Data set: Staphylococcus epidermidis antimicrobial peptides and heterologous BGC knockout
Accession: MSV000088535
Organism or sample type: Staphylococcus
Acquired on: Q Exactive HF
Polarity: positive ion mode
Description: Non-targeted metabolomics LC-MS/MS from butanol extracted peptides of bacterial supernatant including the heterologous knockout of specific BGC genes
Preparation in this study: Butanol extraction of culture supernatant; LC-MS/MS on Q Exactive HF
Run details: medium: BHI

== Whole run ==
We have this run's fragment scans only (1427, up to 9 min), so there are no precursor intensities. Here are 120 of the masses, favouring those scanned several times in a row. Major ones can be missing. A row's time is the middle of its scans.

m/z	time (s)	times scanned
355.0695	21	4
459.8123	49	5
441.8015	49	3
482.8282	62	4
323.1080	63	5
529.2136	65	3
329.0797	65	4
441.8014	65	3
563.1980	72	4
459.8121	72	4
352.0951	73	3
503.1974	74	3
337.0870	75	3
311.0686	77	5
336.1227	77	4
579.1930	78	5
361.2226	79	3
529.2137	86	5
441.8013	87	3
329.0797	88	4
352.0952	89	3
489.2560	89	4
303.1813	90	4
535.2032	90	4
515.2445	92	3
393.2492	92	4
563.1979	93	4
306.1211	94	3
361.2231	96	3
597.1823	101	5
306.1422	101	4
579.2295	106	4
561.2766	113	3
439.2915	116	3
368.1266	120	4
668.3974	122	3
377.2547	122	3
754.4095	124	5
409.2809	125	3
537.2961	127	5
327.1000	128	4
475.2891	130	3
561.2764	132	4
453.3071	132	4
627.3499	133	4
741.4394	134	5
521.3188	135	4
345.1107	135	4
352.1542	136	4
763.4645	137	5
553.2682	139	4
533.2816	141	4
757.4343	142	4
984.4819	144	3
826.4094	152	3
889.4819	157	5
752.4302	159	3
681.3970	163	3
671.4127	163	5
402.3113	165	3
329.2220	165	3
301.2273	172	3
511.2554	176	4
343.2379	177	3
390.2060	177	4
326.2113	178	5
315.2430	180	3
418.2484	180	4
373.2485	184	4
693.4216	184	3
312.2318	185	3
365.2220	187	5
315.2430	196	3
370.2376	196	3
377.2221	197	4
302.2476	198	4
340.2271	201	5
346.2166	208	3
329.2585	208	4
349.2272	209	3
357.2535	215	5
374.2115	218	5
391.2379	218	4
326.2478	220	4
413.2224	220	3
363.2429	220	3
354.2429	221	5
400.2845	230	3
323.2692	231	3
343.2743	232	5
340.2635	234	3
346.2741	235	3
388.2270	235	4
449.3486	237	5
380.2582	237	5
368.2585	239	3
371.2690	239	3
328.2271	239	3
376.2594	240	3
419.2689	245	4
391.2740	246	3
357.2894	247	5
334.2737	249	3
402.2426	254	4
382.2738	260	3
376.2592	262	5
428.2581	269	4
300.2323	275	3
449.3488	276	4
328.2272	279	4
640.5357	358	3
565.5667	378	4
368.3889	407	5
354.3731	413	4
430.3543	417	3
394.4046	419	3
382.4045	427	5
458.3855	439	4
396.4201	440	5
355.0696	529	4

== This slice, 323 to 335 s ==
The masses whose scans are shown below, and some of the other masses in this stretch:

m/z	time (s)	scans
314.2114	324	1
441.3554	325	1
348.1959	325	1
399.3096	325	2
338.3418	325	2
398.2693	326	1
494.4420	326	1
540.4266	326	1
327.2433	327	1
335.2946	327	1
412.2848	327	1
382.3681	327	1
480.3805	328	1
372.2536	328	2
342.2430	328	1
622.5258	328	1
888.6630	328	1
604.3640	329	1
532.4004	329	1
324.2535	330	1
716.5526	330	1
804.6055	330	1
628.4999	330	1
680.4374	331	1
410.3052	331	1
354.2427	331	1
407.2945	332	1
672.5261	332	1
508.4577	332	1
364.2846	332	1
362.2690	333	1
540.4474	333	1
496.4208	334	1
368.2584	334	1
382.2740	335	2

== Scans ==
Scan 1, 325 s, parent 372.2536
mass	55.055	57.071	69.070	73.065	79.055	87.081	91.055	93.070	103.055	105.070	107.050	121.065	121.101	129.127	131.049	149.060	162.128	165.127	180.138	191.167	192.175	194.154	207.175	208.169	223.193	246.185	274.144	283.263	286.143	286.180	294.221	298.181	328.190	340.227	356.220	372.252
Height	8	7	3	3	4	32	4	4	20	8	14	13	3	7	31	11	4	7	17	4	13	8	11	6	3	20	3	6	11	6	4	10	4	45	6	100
Small ions: 162.128 C11H16N+, 129.127 C8H17O+, 121.101 C9H13+, 121.065 C8H9O+, 107.050 C7H7O+, 105.070 C8H9+, 103.055 C8H7+, 93.070 C7H9+, 91.055 C7H7+, 87.081 C5H11O+, 79.055 C6H7+, 73.065 C4H9O+, 69.070 C5H9+.

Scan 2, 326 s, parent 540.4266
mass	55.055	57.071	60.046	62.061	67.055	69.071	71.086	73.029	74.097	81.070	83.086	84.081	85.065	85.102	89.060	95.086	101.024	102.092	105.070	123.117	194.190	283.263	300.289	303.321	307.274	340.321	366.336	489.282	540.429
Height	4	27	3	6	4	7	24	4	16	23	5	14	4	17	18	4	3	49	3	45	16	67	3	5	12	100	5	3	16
Ion C31H58NO6+, likely [M+H]+ of C31H57NO6; structure open. Likely class: Fatty Acyls.
Fragment ions: 57.071: C4H9+; 62.061: C2H8NO+; 67.055: C5H7+; 69.071: C5H9+; 71.086: C5H11+; 73.029: C3H5O2+; 74.097: C4H12N+; 81.070: C6H9+; 83.086: C6H11+; 84.081: C5H10N+; 85.102: C6H13+; 102.092: C5H12NO+; 123.117: C9H15+; 194.190: C13H24N+; 283.263: C18H35O2+; 340.321: C21H42NO2+; 540.429: C31H58NO6+ (precursor)
Possible structures for C31H57NO6 [M+H]+ (probability): CCCCCCCCCCCCCCCC(=O)OCCN1C(C)(C)CC(OC(=O)CCC(=O)O)CC1(C)C (in silico) (0.23); other (0.77)

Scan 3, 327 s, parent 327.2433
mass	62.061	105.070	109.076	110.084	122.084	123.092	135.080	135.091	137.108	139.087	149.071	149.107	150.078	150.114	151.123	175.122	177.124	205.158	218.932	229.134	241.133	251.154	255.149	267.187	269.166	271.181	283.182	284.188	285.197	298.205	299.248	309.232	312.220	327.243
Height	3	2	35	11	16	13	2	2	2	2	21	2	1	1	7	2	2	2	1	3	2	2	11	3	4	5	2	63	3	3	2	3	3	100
Ion C21H31N2O+, likely [M+H]+ of C21H30N2O; structure open.
Fragment ions: 62.061: C2H8NO+; 109.076: C6H9N2+; 122.084: C7H10N2+•; 123.092: C7H11N2+; 149.071: C8H9N2O+; 151.123: C9H15N2+; 255.149: C16H19N2O+; 267.187: C18H23N2+; 269.166: C17H21N2O+; 271.181: C17H23N2O+; 284.188: C18H24N2O+•; 285.197: C18H25N2O+; 327.243: C21H31N2O+ (precursor)
Possible structures for C21H30N2O [M+H]+ (probability): Hydroxystenozole, CC12Cc3cn[nH]c3C=C1CCC1C2CCC2(C)C1CCC2(C)O (0.16); CCc1c(C)[nH]c(=O)c(NCC(C)C)c1Cc1cc(C)cc(C)c1 (0.05); Cc1cc(C)cc(Cc2c(CC(C)C)c(C)[nH]c(=O)c2N(C)C)c1 (0.05); 4,5-bis[ethyl(propyl)amino]naphthalene-1-carbaldehyde, CCCN(CC)c1cccc2c(C=O)ccc(N(CC)CCC)c12 (0.04); other (0.70)

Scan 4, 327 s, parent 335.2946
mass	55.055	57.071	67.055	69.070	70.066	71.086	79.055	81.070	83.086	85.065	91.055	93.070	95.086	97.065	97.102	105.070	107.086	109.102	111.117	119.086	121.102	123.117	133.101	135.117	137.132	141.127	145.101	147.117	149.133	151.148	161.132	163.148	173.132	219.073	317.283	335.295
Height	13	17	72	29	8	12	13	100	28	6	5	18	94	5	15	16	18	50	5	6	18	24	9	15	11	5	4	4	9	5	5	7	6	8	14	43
Composition C22H39O2+; not identified further. Likely class: Fatty Acyls.
Fragment ions: 55.055: C4H7+; 57.071: C4H9+; 67.055: C5H7+; 69.070: C5H9+; 71.086: C5H11+; 79.055: C6H7+; 81.070: C6H9+; 83.086: C6H11+; 85.065: C5H9O+; 91.055: C7H7+; 93.070: C7H9+; 95.086: C7H11+; 97.065: C6H9O+; 97.102: C7H13+; 105.070: C8H9+; 107.086: C8H11+; 109.102: C8H13+; 111.117: C8H15+; 119.086: C9H11+; 121.102: C9H13+; 123.117: C9H15+; 133.101: C10H13+; 135.117: C10H15+; 137.132: C10H17+; 141.127: C9H17O+; 145.101: C11H13+; 147.117: C11H15+; 149.133: C11H17+; 151.148: C11H19+; 163.148: C12H19+; 173.132: C13H17+; 335.295: C22H39O2+ (precursor)

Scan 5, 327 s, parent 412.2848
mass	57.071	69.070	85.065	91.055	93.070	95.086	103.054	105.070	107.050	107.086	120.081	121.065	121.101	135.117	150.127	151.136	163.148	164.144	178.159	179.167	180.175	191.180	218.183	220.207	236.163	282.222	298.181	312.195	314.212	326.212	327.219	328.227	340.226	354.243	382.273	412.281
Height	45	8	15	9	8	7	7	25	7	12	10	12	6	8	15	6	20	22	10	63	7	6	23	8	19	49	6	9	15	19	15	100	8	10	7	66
Small ions: 164.144 C11H18N+, 135.117 C10H15+, 121.101 C9H13+, 120.081 C8H10N+, 107.086 C8H11+, 107.050 C7H7O+, 105.070 C8H9+, 103.054 C8H7+, 95.086 C7H11+, 93.070 C7H9+, 91.055 C7H7+, 85.065 C5H9O+, 69.070 C5H9+, 57.071 C4H9+.

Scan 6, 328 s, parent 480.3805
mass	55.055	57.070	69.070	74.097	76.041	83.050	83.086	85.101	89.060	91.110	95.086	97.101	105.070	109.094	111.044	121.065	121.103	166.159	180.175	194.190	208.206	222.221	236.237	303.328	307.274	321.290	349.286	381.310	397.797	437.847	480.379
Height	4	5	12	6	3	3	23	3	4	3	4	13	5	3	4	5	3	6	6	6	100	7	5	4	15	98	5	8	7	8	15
Small ions: 166.159 C11H20N+, 97.101 C7H13+, 83.086 C6H11+, 74.097 C4H12N+, 69.070 C5H9+.

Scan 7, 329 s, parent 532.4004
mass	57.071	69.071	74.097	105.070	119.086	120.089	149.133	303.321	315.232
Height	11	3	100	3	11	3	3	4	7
Candidate ion formulas, none certain: C32H54NO5+ 0.65. If C32H54NO5+: fragment formulas: 315.232 C21H31O2+, 119.086 C9H11+, 57.071 C4H9+.

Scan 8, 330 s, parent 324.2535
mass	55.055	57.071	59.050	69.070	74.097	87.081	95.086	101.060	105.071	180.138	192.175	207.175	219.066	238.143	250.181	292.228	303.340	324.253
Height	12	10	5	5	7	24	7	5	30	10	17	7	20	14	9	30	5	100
Composition C19H34NO3+; not identified further.
Fragment ions: 55.055: C4H7+; 57.071: C4H9+; 59.050: C3H7O+; 69.070: C5H9+; 74.097: C4H12N+; 87.081: C5H11O+; 95.086: C7H11+; 101.060: C5H9O2+; 105.071: C8H9+; 180.138: C11H18NO+; 192.175: C13H22N+; 207.175: C14H23O+; 250.181: C15H24NO2+; 292.228: C18H30NO2+; 324.253: C19H34NO3+ (precursor)

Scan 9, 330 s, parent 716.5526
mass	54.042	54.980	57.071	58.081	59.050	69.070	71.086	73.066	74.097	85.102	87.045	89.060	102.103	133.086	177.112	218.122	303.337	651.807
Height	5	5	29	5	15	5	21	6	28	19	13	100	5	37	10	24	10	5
Composition C36H78NO12+; not identified further.
Fragment ions: 57.071: C4H9+; 59.050: C3H7O+; 69.070: C5H9+; 71.086: C5H11+; 73.066: C4H9O+; 85.102: C6H13+; 87.045: C4H7O2+; 89.060: C4H9O2+; 133.086: C6H13O3+; 177.112: C8H17O4+

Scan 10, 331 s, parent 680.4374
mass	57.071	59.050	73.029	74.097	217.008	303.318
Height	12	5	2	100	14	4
Small ions: 74.097 C4H12N+, 57.071 C4H9+. Candidate ion formulas, none certain: C37H62NO10+ 0.47.

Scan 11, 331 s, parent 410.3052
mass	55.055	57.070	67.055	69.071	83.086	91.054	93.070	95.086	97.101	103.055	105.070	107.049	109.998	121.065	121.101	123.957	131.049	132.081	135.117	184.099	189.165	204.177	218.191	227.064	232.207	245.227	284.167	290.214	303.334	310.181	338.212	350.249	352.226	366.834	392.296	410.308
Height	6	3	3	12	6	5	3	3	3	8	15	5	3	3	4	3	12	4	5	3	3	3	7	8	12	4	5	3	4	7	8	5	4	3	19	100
Composition C27H40NO2+; not identified further.
Fragment ions: 55.055: C4H7+; 57.070: C4H9+; 67.055: C5H7+; 69.071: C5H9+; 83.086: C6H11+; 91.054: C7H7+; 93.070: C7H9+; 95.086: C7H11+; 97.101: C7H13+; 103.055: C8H7+; 105.070: C8H9+; 107.049: C7H7O+; 121.065: C8H9O+; 121.101: C9H13+; 131.049: C9H7O+; 132.081: C9H10N+; 135.117: C10H15+; 189.165: C14H21+; 218.191: C15H24N+; 232.207: C16H26N+; 245.227: C18H29+; 310.181: C20H24NO2+; 338.212: C22H28NO2+; 350.249: C24H32NO+; 392.296: C27H38NO+; 410.308: C27H40NO2+ (precursor)

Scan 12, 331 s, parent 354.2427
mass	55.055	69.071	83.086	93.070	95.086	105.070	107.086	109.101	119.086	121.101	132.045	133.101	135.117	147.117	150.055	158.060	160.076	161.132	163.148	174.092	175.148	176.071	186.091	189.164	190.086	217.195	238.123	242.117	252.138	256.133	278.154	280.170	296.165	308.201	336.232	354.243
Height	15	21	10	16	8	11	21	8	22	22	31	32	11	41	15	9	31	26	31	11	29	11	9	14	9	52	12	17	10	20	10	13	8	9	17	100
Composition C23H32NO2+; not identified further.
Fragment ions: 55.055: C4H7+; 69.071: C5H9+; 83.086: C6H11+; 93.070: C7H9+; 95.086: C7H11+; 105.070: C8H9+; 107.086: C8H11+; 109.101: C8H13+; 119.086: C9H11+; 121.101: C9H13+; 132.045: C8H6NO+; 133.101: C10H13+; 135.117: C10H15+; 147.117: C11H15+; 150.055: C8H8NO2+; 158.060: C10H8NO+; 160.076: C10H10NO+; 161.132: C12H17+; 163.148: C12H19+; 174.092: C11H12NO+; 175.148: C13H19+; 176.071: C10H10NO2+; 186.091: C12H12NO+; 189.164: C14H21+; 190.086: C11H12NO2+; 217.195: C16H25+; 238.123: C16H16NO+; 242.117: C15H16NO2+; 252.138: C17H18NO+; 256.133: C16H18NO2+; 280.170: C19H22NO+; 296.165: C19H22NO2+; 308.201: C21H26NO+; 354.243: C23H32NO2+ (precursor)

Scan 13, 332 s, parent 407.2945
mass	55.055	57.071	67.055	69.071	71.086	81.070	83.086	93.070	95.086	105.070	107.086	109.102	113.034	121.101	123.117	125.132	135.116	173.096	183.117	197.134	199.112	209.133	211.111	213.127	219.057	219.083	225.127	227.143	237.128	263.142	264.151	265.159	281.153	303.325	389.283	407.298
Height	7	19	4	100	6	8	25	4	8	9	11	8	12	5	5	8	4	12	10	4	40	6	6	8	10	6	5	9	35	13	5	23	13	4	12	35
Composition C28H39O2+; not identified further.
Fragment ions: 55.055: C4H7+; 57.071: C4H9+; 67.055: C5H7+; 69.071: C5H9+; 71.086: C5H11+; 81.070: C6H9+; 83.086: C6H11+; 95.086: C7H11+; 105.070: C8H9+; 107.086: C8H11+; 109.102: C8H13+; 121.101: C9H13+; 123.117: C9H15+; 125.132: C9H17+; 173.096: C12H13O+; 183.117: C14H15+; 199.112: C14H15O+; 209.133: C16H17+; 213.127: C15H17O+; 225.127: C16H17O+; 227.143: C16H19O+; 237.128: C17H17O+; 265.159: C19H21O+; 407.298: C28H39O2+ (precursor)

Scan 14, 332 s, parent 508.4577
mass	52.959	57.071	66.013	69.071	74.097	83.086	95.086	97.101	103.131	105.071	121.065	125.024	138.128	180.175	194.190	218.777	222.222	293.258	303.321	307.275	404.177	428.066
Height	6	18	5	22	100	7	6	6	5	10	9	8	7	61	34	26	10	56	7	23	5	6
Small ions: 138.128 C9H16N+, 125.024 C6H5O3+, 121.065 C8H9O+, 105.071 C8H9+, 97.101 C7H13+, 95.086 C7H11+, 83.086 C6H11+, 74.097 C4H12N+.

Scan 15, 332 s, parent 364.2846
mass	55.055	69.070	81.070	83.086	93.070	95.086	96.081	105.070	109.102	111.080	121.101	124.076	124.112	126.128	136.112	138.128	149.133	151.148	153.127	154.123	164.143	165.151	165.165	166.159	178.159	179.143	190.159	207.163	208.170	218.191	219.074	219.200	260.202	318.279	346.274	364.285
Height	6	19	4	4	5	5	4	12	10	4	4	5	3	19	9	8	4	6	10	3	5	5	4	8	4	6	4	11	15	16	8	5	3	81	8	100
Composition C22H38NO3+; not identified further.
Fragment ions: 55.055: C4H7+; 69.070: C5H9+; 81.070: C6H9+; 83.086: C6H11+; 93.070: C7H9+; 95.086: C7H11+; 96.081: C6H10N+; 105.070: C8H9+; 109.102: C8H13+; 111.080: C7H11O+; 121.101: C9H13+; 124.076: C7H10NO+; 124.112: C8H14N+; 126.128: C8H16N+; 136.112: C9H14N+; 138.128: C9H16N+; 149.133: C11H17+; 151.148: C11H19+; 153.127: C10H17O+; 164.143: C11H18N+; 166.159: C11H20N+; 178.159: C12H20N+; 179.143: C12H19O+; 190.159: C13H20N+; 207.163: C13H21NO+•; 208.170: C13H22NO+; 218.191: C15H24N+; 318.279: C21H36NO+; 346.274: C22H36NO2+; 364.285: C22H38NO3+ (precursor)

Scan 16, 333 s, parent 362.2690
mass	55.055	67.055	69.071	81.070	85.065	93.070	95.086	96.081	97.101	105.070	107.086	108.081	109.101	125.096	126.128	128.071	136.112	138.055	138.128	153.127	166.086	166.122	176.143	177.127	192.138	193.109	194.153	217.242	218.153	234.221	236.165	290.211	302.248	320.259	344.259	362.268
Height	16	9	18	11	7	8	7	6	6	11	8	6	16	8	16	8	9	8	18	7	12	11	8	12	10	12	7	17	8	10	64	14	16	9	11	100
Precursor loses H2O to 344.259, C2H2O to 320.259, C2H4O2 to 302.248. Candidate ion formulas, none certain: C22H36NO3+ 0.92. If C22H36NO3+: assigned ions: 344.259 C22H34NO2+, 320.259 C20H34NO2+, 302.248 C20H32NO+, 290.211 C18H28NO2+, 236.165 C14H22NO2+, 177.127 C12H17O+, 166.086 C9H12NO2+, 153.127 C10H17O+, 138.128 C9H16N+, 138.055 C7H8NO2+, 136.112 C9H14N+, 128.071 C6H10NO2+, 126.128 C8H16N+, 125.096 C8H13O+, 109.101 C8H13+, 108.081 C7H10N+, 107.086 C8H11+, 105.070 C8H9+, 97.101 C7H13+, 96.081 C6H10N+, 95.086 C7H11+, 93.070 C7H9+, 85.065 C5H9O+, 81.070 C6H9+, 69.071 C5H9+, 67.055 C5H7+, 55.055 C4H7+.

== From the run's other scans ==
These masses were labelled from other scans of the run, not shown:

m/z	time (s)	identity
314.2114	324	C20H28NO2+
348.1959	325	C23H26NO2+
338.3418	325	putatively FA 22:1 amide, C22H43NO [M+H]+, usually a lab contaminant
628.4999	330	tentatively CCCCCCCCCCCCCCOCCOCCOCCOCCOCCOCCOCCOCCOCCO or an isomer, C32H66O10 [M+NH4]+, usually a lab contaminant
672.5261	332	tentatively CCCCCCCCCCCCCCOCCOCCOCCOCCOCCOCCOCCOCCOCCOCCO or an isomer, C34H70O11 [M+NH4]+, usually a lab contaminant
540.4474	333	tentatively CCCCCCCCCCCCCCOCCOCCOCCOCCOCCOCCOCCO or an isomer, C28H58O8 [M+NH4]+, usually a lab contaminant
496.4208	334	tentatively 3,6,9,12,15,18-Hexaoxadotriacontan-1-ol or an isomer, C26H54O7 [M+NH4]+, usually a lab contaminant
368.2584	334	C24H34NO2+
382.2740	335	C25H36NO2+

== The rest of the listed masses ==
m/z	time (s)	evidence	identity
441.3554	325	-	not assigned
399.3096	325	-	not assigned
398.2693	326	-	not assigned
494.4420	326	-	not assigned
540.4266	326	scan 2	probably C31H57NO6 [M+H]+
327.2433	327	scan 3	probably C21H30N2O [M+H]+
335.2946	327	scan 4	C22H39O2+
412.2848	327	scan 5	not assigned
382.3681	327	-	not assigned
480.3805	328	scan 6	not assigned
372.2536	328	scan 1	not assigned
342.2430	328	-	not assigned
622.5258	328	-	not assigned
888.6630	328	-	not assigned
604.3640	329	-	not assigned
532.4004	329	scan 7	not assigned
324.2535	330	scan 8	C19H34NO3+
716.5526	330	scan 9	C36H78NO12+, in a PEG-type series, so probably a contaminant
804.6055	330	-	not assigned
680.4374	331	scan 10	not assigned
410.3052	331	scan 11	C27H40NO2+
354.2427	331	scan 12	C23H32NO2+
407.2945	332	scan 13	C28H39O2+
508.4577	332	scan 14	not assigned
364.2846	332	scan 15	C22H38NO3+
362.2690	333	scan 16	not assigned